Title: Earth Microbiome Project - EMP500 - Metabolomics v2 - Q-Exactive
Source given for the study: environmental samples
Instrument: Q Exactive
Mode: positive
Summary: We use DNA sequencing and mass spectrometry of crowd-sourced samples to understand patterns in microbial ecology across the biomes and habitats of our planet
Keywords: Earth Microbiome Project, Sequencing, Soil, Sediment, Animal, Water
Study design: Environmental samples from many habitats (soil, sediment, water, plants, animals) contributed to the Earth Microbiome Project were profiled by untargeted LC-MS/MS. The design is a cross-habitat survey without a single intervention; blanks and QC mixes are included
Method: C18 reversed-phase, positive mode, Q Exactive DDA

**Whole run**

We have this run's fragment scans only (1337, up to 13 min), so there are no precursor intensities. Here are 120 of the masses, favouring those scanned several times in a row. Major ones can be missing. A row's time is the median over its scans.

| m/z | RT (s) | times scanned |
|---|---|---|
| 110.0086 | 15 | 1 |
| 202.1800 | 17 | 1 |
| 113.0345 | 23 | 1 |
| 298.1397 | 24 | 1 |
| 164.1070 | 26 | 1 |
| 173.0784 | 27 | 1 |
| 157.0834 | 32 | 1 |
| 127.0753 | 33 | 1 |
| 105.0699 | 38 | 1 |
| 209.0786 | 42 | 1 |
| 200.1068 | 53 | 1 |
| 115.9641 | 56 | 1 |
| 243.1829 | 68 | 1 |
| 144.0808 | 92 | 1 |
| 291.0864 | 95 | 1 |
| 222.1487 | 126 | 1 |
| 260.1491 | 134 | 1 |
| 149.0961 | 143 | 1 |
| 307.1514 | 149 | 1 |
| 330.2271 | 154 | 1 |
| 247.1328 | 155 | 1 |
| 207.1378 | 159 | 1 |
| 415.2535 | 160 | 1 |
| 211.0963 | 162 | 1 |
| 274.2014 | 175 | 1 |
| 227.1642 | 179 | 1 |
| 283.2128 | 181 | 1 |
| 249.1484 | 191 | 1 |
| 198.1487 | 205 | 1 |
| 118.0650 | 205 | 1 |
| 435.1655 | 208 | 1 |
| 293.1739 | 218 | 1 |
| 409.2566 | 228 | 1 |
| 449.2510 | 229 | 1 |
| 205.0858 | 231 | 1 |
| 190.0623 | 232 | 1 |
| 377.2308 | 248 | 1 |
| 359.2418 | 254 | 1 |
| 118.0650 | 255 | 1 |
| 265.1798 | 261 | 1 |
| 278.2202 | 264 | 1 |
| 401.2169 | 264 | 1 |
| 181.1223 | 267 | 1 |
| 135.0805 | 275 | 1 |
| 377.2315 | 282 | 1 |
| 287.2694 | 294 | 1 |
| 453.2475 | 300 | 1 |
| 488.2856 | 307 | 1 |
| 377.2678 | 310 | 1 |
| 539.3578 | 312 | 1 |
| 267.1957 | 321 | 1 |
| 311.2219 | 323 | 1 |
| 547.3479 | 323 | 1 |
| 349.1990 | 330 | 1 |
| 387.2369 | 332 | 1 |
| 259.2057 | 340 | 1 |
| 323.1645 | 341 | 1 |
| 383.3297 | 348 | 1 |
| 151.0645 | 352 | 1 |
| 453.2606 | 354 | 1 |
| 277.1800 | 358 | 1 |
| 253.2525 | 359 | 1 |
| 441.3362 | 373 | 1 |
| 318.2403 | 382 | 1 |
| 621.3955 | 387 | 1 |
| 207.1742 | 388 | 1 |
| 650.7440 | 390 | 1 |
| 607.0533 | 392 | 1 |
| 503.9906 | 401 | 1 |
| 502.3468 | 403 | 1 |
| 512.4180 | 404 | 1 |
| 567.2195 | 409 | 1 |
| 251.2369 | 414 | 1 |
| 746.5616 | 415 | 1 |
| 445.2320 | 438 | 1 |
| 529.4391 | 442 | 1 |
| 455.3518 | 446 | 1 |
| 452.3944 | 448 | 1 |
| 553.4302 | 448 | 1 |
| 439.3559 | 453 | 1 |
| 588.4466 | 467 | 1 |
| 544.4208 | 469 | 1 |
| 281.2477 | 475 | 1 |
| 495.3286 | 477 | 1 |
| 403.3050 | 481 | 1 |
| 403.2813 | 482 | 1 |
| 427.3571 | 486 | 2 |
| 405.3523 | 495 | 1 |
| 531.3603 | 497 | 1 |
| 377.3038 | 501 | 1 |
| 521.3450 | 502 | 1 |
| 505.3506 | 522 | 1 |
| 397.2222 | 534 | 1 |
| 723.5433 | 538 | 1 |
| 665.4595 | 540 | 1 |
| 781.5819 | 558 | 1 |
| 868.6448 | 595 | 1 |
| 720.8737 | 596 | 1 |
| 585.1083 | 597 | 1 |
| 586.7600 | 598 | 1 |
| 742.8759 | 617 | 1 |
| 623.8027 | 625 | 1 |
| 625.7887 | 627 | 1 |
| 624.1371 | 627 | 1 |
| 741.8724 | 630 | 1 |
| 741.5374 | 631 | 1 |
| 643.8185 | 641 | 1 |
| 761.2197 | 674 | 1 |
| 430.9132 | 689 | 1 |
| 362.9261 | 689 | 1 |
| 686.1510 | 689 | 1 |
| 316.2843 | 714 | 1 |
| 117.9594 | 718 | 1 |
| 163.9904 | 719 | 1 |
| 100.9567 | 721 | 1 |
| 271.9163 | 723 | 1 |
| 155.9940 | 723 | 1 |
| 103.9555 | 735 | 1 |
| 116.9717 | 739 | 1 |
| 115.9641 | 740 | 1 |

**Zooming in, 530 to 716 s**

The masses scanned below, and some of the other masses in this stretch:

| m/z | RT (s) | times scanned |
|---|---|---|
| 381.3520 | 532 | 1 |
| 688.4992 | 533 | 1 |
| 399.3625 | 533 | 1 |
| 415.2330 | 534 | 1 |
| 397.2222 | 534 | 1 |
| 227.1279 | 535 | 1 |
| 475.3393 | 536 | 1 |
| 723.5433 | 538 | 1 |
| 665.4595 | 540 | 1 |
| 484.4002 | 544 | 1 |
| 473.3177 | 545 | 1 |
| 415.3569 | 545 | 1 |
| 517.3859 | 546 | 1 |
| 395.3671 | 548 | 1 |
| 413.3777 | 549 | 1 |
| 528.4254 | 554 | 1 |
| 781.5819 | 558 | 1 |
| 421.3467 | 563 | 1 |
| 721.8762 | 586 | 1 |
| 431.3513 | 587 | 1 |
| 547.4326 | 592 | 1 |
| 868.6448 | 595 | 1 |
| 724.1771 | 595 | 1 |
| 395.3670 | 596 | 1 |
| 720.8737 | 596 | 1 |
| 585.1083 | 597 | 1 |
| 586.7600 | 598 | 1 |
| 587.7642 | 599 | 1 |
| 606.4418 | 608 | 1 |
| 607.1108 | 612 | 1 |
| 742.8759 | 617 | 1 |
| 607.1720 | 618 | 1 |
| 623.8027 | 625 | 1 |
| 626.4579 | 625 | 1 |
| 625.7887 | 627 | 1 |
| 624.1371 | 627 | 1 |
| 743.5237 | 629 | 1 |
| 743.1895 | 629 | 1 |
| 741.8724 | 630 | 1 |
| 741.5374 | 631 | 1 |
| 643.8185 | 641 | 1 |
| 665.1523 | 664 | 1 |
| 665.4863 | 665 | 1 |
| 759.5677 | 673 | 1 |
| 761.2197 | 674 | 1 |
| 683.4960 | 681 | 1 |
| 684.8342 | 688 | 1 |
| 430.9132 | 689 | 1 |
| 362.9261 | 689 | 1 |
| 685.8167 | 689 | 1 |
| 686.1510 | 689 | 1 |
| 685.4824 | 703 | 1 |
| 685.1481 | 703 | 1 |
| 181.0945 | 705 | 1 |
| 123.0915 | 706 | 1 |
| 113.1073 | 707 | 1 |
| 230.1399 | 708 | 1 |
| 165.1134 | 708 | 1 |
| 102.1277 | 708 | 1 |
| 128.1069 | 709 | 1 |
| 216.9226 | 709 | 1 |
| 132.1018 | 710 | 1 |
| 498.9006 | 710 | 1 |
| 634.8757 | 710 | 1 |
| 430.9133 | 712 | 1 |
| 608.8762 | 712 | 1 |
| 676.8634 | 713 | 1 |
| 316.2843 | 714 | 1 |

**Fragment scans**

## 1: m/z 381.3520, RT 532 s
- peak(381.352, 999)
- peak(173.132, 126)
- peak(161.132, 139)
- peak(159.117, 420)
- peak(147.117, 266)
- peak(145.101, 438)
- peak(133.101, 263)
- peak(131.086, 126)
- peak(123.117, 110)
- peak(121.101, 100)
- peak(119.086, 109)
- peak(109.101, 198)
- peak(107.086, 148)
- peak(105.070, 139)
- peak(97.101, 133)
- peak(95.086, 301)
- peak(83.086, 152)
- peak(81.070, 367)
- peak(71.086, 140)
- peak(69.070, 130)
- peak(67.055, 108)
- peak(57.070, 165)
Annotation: Ion C28H45+, likely [M+H-2H2O]+ of C28H48O2; structure open. Likely class: Steroids and steroid derivatives.

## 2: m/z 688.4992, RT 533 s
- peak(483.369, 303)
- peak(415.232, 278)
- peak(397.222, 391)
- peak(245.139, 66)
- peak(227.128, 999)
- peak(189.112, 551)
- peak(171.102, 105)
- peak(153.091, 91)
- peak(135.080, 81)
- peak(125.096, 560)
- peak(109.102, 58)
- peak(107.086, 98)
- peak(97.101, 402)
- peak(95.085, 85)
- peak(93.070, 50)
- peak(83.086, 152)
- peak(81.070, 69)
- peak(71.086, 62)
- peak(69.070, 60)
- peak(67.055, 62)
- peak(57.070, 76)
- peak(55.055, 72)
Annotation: Best ion formula, uncertain: C37H70NO10+.

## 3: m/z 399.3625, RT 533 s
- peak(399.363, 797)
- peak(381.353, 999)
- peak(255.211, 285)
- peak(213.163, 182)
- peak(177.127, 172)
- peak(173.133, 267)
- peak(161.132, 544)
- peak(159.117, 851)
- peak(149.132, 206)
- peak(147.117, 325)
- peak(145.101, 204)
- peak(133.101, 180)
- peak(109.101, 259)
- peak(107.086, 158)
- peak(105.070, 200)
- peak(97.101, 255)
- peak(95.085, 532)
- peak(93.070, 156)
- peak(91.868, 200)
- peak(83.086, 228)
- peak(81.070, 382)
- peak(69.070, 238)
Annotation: Appears at about the same time as scan 1, and together they fit one molecule, C28H48O2, as [M+H-2H2O]+ there and [M+H-H2O]+ here. That would make the ion C28H47O+.
Structure candidates, most likely first: 9% ergosta-5,7-dien-3betabeta-ol, CC(C)C(C)CCC(C)C1CCC2C3=CC=C4CC(O)CCC4(C)C3CCC21C as [M+H]+ | 3% CC(C)C(C)CCC(C)C1CCC2C3C(O)C(O)C4CC(O)CCC4(C)C3CCC12C as [M+H-2H2O]+ (in silico) | 88% other

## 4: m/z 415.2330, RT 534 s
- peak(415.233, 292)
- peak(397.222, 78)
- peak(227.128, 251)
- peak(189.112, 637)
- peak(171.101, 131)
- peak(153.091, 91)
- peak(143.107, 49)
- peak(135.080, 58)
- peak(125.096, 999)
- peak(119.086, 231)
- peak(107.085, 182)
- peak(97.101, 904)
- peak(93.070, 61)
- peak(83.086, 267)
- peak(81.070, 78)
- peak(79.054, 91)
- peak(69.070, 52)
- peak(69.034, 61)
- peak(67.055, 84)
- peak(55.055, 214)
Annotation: Ion formula C21H35O8+; adduct and structure open.

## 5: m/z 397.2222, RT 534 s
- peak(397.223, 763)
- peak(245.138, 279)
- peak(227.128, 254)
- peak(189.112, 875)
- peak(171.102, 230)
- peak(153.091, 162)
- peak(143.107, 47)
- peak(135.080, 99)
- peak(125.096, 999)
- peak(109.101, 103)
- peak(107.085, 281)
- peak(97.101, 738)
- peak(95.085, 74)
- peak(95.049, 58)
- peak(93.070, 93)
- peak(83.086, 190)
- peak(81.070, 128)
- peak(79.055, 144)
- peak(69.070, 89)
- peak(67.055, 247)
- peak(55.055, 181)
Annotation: Ion formula C21H33O7+; adduct and structure open. Another ion of the same compound would help confirm this.

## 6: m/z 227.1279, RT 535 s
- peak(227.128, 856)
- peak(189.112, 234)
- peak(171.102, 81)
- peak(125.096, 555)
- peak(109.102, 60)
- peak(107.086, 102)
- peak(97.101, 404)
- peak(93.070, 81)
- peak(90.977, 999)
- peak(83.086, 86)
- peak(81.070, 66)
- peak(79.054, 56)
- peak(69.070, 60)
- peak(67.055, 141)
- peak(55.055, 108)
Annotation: Ion formula C12H19O4+; adduct and structure open.

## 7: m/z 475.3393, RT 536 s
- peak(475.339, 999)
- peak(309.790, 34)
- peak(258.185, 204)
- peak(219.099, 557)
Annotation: Best ion formula, uncertain: C27H48NaO5+.

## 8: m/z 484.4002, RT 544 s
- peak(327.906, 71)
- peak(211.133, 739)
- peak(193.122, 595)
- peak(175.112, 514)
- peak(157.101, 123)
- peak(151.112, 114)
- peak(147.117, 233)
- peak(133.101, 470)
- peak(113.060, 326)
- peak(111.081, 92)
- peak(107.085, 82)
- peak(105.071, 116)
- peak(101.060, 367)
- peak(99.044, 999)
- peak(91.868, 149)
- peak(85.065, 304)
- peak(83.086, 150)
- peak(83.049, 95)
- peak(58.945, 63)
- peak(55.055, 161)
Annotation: Ion C28H54NO5+, likely [M+NH4]+ of C28H50O5; structure open.

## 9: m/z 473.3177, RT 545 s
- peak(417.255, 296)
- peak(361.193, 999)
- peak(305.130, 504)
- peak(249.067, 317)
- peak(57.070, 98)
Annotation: Ion C29H46O3P+, likely [M+H]+ of C29H45O3P; structure open. Likely class: Benzene and substituted derivatives.
Structure candidates for C29H45O3P [M+H]+, most likely first: 25% CC(C)(C)c1ccc(OP(C)(=O)Oc2ccc(C(C)(C)C)cc2C(C)(C)C)c(C(C)(C)C)c1 | 14% bis(2,4-ditert-butylphenyl) methyl phosphite, COP(Oc1ccc(C(C)(C)C)cc1C(C)(C)C)Oc1ccc(C(C)(C)C)cc1C(C)(C)C | 11% Cc1cc(C(C)(C)C)c(OP(O)Oc2ccc(C(C)(C)C)cc2C(C)(C)C)c(C(C)(C)C)c1 | 50% other

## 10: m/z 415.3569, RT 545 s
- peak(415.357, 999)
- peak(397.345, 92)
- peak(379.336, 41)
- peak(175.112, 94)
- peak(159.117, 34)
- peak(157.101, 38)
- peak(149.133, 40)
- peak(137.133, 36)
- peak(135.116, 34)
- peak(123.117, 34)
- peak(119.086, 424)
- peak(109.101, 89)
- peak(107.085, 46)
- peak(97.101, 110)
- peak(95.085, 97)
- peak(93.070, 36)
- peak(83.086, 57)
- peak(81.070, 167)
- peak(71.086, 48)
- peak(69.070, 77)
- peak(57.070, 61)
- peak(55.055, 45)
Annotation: Ion formula C28H47O2+; adduct and structure open. Likely class: Steroids and steroid derivatives.

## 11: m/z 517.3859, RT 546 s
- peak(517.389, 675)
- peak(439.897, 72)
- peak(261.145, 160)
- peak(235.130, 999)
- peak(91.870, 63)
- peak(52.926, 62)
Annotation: Best ion formula, uncertain: C30H54NaO5+.

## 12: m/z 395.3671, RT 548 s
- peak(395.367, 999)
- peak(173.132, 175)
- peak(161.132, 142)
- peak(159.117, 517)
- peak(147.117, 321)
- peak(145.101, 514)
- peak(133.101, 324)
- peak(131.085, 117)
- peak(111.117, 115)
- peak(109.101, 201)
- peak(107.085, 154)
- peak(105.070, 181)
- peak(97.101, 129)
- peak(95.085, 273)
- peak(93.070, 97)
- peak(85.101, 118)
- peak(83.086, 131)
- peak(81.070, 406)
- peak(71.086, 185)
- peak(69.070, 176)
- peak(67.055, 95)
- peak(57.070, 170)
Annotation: Ion formula C29H47+; adduct and structure open. Likely class: Steroids and steroid derivatives.

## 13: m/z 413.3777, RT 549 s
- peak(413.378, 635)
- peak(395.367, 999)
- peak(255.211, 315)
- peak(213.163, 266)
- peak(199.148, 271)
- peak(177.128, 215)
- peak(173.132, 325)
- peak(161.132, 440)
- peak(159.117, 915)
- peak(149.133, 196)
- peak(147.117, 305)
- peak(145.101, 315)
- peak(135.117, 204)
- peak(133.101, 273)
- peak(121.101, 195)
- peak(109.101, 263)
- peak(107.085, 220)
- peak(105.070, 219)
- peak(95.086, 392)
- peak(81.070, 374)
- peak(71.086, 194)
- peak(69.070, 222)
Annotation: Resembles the [M+H-H2O]+ spectrum of 7alpha-Hydroxycholesterol (CC(C)CCCC(C)C1CCC2C3C(O)C=C4CC(O)CCC4(C)C3CCC12C, m/z 385.3465); the precursor differs by +C2H4. That gives C29H49O+.

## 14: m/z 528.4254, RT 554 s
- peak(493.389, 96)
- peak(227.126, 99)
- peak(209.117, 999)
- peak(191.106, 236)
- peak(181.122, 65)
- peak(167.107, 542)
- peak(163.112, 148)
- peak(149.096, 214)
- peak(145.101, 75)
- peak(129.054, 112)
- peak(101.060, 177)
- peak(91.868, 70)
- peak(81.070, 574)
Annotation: Ion formula C30H58NO6+; adduct and structure open.

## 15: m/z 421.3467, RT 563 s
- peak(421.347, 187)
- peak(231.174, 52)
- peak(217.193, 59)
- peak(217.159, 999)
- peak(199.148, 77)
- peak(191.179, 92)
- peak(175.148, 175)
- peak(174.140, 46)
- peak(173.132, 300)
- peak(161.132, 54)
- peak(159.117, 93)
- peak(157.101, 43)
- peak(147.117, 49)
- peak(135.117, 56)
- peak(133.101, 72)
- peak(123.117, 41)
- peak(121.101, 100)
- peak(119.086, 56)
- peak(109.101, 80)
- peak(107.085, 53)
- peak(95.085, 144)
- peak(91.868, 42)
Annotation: Ion formula C30H45O+; adduct and structure open. Likely class: Prenol lipids.

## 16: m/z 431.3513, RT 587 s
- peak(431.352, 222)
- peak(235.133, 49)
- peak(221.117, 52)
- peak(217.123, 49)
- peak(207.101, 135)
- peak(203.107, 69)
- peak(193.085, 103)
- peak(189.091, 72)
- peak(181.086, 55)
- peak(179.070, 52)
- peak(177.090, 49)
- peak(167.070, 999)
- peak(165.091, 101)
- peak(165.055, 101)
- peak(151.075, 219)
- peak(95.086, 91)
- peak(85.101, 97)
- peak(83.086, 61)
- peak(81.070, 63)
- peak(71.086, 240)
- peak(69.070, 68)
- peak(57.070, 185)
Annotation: Ion formula C28H47O3+; adduct and structure open. Likely class: Prenol lipids.

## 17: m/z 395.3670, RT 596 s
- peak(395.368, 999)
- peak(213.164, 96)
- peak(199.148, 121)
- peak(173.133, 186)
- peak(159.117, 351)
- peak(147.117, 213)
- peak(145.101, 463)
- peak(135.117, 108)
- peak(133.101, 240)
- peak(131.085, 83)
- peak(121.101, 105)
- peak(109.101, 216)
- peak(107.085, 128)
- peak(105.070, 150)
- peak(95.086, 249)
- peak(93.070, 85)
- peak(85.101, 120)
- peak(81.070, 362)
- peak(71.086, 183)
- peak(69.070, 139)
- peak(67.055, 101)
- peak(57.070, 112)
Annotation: Ion formula C29H47+; adduct and structure open. Likely class: Steroids and steroid derivatives.

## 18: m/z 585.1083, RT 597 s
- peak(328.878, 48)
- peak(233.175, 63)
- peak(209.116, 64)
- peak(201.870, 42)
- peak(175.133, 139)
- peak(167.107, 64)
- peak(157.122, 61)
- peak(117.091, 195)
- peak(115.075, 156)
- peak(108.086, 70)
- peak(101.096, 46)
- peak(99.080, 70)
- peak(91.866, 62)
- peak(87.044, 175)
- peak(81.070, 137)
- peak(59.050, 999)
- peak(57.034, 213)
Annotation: Best formula C24H24O17 as [M+H]+; not identified further.

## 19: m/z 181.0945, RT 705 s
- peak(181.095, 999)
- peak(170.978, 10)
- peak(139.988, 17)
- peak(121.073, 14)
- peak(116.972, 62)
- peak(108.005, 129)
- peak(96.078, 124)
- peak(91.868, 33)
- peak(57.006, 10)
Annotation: Ion C7H14N2NaO2+, likely [M+Na]+ of C7H14N2O2; structure open.
Structure candidates for C7H14N2O2 [M+Na]+, most likely first: 28% N-(diethylcarbamoyl)acetamide, CCN(CC)C(=O)NC(C)=O | 72% other

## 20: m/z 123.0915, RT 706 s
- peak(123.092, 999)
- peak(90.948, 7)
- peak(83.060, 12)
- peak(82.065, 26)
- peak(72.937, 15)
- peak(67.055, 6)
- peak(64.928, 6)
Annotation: Ion formula C7H11N2+; adduct and structure open.

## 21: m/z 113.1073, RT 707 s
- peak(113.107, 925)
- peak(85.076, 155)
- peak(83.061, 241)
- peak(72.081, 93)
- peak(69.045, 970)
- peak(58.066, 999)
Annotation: Ion C6H13N2+, likely [M+H]+ of C6H12N2; structure open. Likely class: Organonitrogen compounds.
Structure candidates for C6H13N2 [M]+, most likely first: 15% cyanomethyl-ethyl-dimethylazanium, CC[N+](C)(C)CC#N | 85% other

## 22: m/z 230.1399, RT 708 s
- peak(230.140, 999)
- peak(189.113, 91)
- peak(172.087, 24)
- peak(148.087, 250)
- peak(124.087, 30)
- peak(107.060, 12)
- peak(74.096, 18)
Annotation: Ion formula C12H16N5+; adduct and structure open. Likely class: Diazines.

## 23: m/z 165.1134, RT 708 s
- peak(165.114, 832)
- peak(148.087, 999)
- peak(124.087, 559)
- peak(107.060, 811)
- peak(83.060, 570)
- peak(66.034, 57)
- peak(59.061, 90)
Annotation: Ion formula C8H13N4+; adduct and structure open.

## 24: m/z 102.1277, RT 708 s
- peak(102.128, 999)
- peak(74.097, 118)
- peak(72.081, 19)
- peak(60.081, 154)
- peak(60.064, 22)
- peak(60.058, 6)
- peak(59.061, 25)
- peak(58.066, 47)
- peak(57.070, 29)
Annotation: Ion formula C6H16N+; adduct and structure open. Likely class: Organonitrogen compounds.

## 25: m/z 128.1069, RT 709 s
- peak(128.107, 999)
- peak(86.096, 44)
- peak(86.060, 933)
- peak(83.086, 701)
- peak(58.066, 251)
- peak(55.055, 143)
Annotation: Ion formula C7H14NO+; adduct and structure open.

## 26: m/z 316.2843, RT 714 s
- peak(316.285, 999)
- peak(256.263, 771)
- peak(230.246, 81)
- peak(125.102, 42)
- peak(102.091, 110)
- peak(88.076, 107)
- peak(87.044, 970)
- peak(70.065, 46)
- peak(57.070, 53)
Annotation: Ion C18H38NO3+, likely [M+H]+ of C18H37NO3; structure open.
Structure candidates for C18H37NO3 [M+H]+, most likely first: 57% 2-[dodecyl(2-hydroxyethyl)amino]ethyl acetate, CCCCCCCCCCCCN(CCO)CCOC(C)=O | 43% other

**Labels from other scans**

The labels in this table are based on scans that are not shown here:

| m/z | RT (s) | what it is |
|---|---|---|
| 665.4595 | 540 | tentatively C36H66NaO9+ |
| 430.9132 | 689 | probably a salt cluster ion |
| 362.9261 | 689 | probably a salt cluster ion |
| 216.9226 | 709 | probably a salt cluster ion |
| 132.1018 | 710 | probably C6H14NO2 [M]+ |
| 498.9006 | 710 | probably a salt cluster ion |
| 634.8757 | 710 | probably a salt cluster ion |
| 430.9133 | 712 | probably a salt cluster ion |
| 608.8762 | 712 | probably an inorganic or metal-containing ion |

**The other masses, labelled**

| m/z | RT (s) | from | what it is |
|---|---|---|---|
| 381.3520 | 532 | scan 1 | probably C28H48O2 [M+H-2H2O]+ |
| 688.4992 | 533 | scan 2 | tentatively C37H70NO10+ |
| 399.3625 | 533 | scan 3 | C28H47O+ |
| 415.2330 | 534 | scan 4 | C21H35O8+ |
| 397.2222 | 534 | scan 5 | probably C21H33O7+ |
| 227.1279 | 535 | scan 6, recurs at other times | C12H19O4+ (perhaps background, or a peak's tail) |
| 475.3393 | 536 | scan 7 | tentatively C27H48NaO5+ |
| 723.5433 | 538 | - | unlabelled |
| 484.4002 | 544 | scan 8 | probably C28H50O5 [M+NH4]+ |
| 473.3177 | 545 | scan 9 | probably C29H45O3P [M+H]+ |
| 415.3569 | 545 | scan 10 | C28H47O2+ |
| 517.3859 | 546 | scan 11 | tentatively C30H54NaO5+ |
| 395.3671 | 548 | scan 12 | C29H47+ |
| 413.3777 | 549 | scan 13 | C29H49O+ |
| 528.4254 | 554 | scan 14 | C30H58NO6+ |
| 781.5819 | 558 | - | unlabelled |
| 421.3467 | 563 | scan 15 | C30H45O+ |
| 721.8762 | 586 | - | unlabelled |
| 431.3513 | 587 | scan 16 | C28H47O3+ |
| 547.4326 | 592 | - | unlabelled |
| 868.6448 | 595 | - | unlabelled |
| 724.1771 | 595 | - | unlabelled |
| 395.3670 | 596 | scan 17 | C29H47+ |
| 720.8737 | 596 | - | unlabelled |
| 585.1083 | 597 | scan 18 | probably C24H24O17 [M+H]+ |
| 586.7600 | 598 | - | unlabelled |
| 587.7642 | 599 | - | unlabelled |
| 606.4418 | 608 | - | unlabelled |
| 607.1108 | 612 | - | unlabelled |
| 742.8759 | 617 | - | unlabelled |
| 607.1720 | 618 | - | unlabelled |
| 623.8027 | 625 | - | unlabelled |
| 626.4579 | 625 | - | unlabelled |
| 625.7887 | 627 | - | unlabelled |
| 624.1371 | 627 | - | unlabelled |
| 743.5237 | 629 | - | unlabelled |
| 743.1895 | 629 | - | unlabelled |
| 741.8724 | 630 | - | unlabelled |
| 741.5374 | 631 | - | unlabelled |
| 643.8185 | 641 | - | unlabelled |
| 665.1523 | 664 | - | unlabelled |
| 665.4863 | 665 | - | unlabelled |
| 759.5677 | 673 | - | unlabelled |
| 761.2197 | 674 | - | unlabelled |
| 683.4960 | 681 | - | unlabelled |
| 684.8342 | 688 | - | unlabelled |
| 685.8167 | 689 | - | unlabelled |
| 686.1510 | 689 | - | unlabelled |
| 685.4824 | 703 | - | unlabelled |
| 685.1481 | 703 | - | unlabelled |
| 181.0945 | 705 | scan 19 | probably C7H14N2O2 [M+Na]+ |
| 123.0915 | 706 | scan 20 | C7H11N2+ |
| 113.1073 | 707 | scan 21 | probably C6H12N2 [M+H]+ |
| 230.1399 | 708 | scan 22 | C12H16N5+ |
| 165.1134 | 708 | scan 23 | C8H13N4+ |
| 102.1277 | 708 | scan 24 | C6H16N+ |
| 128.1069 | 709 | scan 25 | C7H14NO+ |
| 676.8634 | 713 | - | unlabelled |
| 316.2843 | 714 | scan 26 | probably C18H37NO3 [M+H]+ |